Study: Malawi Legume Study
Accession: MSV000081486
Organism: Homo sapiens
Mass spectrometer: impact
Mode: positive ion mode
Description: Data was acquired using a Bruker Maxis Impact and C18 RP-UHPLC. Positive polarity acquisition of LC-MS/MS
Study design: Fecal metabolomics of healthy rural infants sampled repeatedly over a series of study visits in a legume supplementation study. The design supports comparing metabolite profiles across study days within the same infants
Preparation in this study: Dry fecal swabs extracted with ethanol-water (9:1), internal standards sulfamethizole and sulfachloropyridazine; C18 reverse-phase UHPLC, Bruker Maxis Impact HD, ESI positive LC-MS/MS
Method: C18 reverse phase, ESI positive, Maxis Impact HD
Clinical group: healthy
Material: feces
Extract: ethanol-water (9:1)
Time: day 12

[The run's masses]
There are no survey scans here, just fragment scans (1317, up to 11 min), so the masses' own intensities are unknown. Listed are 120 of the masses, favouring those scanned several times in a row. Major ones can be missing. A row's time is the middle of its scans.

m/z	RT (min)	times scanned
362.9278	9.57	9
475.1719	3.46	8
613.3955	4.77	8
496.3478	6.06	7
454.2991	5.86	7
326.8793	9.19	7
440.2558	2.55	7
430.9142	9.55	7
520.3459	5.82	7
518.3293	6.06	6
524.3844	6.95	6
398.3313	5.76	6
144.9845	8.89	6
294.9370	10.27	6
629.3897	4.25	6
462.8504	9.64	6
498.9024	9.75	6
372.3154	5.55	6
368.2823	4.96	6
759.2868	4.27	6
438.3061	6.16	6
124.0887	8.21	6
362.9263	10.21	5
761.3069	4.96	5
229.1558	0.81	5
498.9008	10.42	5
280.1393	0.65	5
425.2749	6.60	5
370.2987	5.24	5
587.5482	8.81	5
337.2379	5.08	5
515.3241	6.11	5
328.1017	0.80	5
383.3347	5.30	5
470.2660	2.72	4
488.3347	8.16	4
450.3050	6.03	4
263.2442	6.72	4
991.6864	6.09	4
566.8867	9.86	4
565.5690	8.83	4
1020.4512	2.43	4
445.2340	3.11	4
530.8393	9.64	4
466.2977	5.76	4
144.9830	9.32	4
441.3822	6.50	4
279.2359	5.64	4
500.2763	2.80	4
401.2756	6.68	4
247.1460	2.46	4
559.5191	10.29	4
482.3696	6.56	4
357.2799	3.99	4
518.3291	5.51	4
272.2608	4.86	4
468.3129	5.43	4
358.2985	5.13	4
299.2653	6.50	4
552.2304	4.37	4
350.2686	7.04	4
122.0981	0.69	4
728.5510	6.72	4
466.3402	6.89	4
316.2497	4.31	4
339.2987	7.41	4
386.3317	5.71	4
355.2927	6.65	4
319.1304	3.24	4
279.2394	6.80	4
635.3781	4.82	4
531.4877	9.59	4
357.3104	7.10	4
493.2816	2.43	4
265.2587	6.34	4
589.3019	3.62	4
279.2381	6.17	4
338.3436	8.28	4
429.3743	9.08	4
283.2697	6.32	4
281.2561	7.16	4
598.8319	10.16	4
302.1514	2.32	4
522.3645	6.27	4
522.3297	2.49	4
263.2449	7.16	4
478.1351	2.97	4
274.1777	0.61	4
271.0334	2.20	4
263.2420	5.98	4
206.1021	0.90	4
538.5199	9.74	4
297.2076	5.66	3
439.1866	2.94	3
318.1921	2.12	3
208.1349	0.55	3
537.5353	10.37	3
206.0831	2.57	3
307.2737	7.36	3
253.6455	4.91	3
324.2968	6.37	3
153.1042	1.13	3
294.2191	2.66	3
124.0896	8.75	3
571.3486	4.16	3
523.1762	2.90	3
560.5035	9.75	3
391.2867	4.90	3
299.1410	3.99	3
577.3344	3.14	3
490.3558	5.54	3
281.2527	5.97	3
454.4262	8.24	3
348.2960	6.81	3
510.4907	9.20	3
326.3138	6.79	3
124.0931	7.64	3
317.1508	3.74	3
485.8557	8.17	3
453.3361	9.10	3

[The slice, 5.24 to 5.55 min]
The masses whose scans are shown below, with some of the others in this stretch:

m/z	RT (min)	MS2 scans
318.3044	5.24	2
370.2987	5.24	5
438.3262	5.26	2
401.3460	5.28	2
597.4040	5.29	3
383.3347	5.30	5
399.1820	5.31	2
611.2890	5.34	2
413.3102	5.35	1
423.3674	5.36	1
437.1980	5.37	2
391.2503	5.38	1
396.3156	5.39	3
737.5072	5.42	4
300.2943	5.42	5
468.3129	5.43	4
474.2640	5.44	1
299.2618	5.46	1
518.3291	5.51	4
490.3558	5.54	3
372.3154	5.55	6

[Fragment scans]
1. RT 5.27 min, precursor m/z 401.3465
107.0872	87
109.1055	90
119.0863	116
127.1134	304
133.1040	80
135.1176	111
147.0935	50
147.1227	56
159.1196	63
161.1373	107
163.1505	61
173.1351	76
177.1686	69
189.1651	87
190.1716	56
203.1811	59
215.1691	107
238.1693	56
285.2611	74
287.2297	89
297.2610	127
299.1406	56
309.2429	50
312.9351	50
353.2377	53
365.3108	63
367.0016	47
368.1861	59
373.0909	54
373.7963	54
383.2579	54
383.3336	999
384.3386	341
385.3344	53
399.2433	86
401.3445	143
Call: Mass differences fit H2O to 383.3336. Small ions: 135.1176 C10H15+, 119.0863 C9H11+. No confident formula. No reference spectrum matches.

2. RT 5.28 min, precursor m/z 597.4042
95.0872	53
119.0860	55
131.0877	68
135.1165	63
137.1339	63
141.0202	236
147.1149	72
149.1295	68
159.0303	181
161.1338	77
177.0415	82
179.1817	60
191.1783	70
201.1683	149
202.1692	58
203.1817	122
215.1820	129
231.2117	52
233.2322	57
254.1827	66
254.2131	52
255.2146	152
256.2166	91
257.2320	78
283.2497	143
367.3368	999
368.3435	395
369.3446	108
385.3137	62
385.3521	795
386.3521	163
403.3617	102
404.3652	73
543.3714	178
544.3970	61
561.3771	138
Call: Tentative composition C33H57O9+. This scan alone may not settle the call.

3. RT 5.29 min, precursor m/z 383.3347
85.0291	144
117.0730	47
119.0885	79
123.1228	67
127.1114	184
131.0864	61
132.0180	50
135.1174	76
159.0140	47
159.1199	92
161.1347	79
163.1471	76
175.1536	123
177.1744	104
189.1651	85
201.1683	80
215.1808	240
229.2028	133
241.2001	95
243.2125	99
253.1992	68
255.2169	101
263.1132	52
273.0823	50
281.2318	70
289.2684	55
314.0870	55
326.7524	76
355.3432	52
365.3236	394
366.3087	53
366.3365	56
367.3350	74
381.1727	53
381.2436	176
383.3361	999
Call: Mass differences fit NH3 to 366.3087, H2O to 365.3236. Small ions: 135.1174 C10H15+, 131.0864 C10H11+, 85.0291 C4H5O2+. No confident formula. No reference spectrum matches.

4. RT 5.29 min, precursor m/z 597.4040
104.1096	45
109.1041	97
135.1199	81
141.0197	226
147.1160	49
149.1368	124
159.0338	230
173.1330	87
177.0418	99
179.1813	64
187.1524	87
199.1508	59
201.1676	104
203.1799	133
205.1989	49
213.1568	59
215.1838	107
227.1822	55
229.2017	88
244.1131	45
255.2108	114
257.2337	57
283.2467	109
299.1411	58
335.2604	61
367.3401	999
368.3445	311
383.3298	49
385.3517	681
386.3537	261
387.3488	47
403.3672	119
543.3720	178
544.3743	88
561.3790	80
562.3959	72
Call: Ion formula C33H57O9+; adduct and structure open. This scan alone may not settle the call.

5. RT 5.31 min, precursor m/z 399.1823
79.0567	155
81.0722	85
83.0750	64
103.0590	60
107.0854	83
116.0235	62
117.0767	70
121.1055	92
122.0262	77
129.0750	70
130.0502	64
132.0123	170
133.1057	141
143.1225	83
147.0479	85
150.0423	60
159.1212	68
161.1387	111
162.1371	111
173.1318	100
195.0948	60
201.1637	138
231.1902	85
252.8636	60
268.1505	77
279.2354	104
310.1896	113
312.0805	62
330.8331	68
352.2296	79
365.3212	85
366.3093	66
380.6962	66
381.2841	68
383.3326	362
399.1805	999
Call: Small ions: 161.1387 C6H17N4O+, 130.0502 C5H8NO3+, 107.0854 C8H11+. No confident formula. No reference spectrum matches.

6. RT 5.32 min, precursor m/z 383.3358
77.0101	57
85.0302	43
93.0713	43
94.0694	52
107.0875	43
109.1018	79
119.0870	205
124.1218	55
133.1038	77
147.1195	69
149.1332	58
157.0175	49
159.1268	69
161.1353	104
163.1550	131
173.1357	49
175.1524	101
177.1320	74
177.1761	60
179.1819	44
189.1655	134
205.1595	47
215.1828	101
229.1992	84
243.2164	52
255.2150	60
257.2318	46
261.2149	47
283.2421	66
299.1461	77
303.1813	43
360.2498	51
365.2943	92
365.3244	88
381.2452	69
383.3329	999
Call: Mass differences fit H2O to 365.3244. Small ions: 163.1550 C6H19N4O+, 149.1332 C11H17+, 109.1018 C8H13+. No confident formula. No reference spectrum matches.

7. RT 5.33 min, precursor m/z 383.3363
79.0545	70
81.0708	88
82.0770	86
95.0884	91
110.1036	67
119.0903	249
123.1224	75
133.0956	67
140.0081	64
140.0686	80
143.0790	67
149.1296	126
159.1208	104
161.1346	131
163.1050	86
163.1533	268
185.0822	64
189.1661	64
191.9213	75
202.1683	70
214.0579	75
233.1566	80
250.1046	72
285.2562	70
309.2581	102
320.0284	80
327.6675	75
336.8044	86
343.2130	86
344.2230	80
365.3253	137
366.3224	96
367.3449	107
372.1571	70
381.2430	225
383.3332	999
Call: Mass differences fit H2O to 365.3253. Small ions: 81.0708 C6H9+, 79.0545 C6H7+. No confident formula. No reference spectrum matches.

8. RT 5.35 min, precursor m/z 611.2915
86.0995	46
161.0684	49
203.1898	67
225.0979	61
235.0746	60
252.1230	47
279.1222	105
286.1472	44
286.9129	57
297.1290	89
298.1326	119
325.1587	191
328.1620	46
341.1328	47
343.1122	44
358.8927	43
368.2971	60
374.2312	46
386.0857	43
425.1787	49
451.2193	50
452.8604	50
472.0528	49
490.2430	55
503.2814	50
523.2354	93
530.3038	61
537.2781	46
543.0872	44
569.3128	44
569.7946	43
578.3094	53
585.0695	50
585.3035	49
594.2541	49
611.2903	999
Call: Tentative composition C35H39N4O6+. This scan alone may not settle the call. Estimated probability 0.73.
Peak formulas, by exact mass: 225.0979 C9H13N4O3+; 235.0746 C16H11O2+; 252.1230 C13H18NO4+; 297.1290 C22H17O+; 298.1326 C20H16N3+; 325.1587 C24H21O+; 341.1328 C27H17+; 343.1122 C26H15O+; 425.1787 C22H25N4O5+ (C13H14O lost); 451.2193 C33H27N2+; 523.2354 C31H31N4O4+ (C4H8O2 lost); 537.2781 C34H37N2O4+ (CH2N2O2 lost); 611.2903 precursor

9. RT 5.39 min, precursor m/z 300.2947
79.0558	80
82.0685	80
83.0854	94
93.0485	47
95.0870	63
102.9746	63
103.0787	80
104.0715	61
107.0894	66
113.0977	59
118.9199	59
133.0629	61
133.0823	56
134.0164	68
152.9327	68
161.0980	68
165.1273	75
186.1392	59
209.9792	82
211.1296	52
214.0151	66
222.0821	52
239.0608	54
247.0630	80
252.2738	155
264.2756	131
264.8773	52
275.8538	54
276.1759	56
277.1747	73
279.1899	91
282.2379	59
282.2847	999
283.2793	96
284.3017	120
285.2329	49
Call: Mass differences fit H2O to 282.2847. Small ions: 83.0854 C6H11+. No confident formula. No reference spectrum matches.

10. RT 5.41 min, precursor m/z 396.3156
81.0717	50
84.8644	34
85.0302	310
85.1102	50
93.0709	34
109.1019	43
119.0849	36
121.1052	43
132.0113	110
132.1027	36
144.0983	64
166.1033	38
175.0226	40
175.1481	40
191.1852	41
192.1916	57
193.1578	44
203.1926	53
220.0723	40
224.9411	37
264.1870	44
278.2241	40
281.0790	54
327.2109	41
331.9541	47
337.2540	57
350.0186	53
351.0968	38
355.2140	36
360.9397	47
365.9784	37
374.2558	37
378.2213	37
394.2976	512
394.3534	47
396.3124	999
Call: Small ions: 132.1027 C6H14NO2+, 109.1019 C8H13+, 93.0709 C7H9+. No confident formula. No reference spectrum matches.

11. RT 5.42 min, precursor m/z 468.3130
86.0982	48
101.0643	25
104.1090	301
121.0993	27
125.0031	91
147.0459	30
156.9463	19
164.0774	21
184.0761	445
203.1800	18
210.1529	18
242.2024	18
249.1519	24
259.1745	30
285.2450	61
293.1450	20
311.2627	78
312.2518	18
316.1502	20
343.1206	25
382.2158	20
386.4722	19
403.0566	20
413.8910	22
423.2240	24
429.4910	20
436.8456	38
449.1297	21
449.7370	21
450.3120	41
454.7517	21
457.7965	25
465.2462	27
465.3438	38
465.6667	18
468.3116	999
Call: Ion formula C22H47NO7P+; adduct and structure open. Estimated probability 0.96. Class: Glycerophospholipids. This scan alone may not settle the call.
Peak formulas, by exact mass: 184.0761 C12H10NO+; 203.1800 C15H23+; 312.2518 C18H34NO3+; 316.1502 C11H27NO7P+ (C11H20 lost); 468.3116 precursor

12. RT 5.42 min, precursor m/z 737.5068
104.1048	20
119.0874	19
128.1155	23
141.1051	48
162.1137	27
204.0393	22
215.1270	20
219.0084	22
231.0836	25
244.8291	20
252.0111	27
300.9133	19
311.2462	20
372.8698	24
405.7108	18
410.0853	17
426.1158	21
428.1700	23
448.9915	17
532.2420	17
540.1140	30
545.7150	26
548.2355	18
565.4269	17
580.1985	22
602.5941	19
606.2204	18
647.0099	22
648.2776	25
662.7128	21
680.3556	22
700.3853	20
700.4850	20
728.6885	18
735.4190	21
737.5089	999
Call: Tentative composition C36H74NaO13+. This ion alone may not settle the call.

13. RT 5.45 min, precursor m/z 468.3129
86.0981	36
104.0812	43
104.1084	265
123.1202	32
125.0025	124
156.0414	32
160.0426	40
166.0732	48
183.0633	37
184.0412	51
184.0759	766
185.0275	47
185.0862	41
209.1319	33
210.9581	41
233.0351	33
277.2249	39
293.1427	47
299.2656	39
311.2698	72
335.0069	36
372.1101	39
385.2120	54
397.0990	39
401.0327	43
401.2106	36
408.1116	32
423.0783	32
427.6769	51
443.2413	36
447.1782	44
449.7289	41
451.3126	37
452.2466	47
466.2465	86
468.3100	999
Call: Ion formula C22H47NO7P+; adduct and structure open. Estimated probability 0.96. Class: Glycerophospholipids. This scan alone may not settle the call.
Peak formulas, by exact mass: 156.0414 C3H11NO4P+; 184.0759 C12H10NO+; 468.3100 precursor

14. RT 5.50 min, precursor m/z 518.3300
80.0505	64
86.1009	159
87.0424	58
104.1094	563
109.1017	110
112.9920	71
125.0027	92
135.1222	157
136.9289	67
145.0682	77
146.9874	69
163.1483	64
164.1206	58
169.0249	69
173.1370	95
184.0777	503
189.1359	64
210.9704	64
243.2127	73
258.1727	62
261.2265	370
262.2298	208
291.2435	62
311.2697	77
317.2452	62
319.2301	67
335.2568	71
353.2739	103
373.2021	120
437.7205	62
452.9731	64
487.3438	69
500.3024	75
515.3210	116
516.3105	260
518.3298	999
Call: Small ions: 163.1483 C12H19+, 109.1017 C8H13+, 80.0505 C5H6N+. No confident formula. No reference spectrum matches.

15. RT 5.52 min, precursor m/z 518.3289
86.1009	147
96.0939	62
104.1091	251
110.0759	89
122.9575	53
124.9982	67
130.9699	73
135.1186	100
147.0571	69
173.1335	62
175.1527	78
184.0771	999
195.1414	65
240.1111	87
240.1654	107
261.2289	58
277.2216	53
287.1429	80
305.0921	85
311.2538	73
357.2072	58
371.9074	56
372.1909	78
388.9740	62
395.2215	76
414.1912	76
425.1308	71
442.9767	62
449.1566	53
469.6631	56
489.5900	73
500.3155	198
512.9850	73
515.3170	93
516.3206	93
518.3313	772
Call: Mass differences fit H2O to 500.3155. Small ions: 173.1335 C13H17+. No confident formula. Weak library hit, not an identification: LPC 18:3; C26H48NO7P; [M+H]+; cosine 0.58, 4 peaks.

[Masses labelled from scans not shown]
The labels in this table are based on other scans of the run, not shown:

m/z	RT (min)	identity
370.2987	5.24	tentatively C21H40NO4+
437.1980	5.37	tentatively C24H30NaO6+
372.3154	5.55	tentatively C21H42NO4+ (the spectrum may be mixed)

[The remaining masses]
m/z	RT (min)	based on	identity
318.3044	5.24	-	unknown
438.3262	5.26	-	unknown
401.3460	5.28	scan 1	unknown
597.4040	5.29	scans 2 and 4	tentatively C33H57O9+
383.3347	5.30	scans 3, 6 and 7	unknown
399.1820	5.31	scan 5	unknown
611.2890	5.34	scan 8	tentatively C35H39N4O6+
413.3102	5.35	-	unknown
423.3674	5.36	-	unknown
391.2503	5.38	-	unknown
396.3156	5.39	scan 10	unknown
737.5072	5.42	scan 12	tentatively C36H74NaO13+
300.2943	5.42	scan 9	unknown
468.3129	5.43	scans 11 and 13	probably C22H47NO7P+
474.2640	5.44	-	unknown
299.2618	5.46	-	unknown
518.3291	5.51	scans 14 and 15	unknown
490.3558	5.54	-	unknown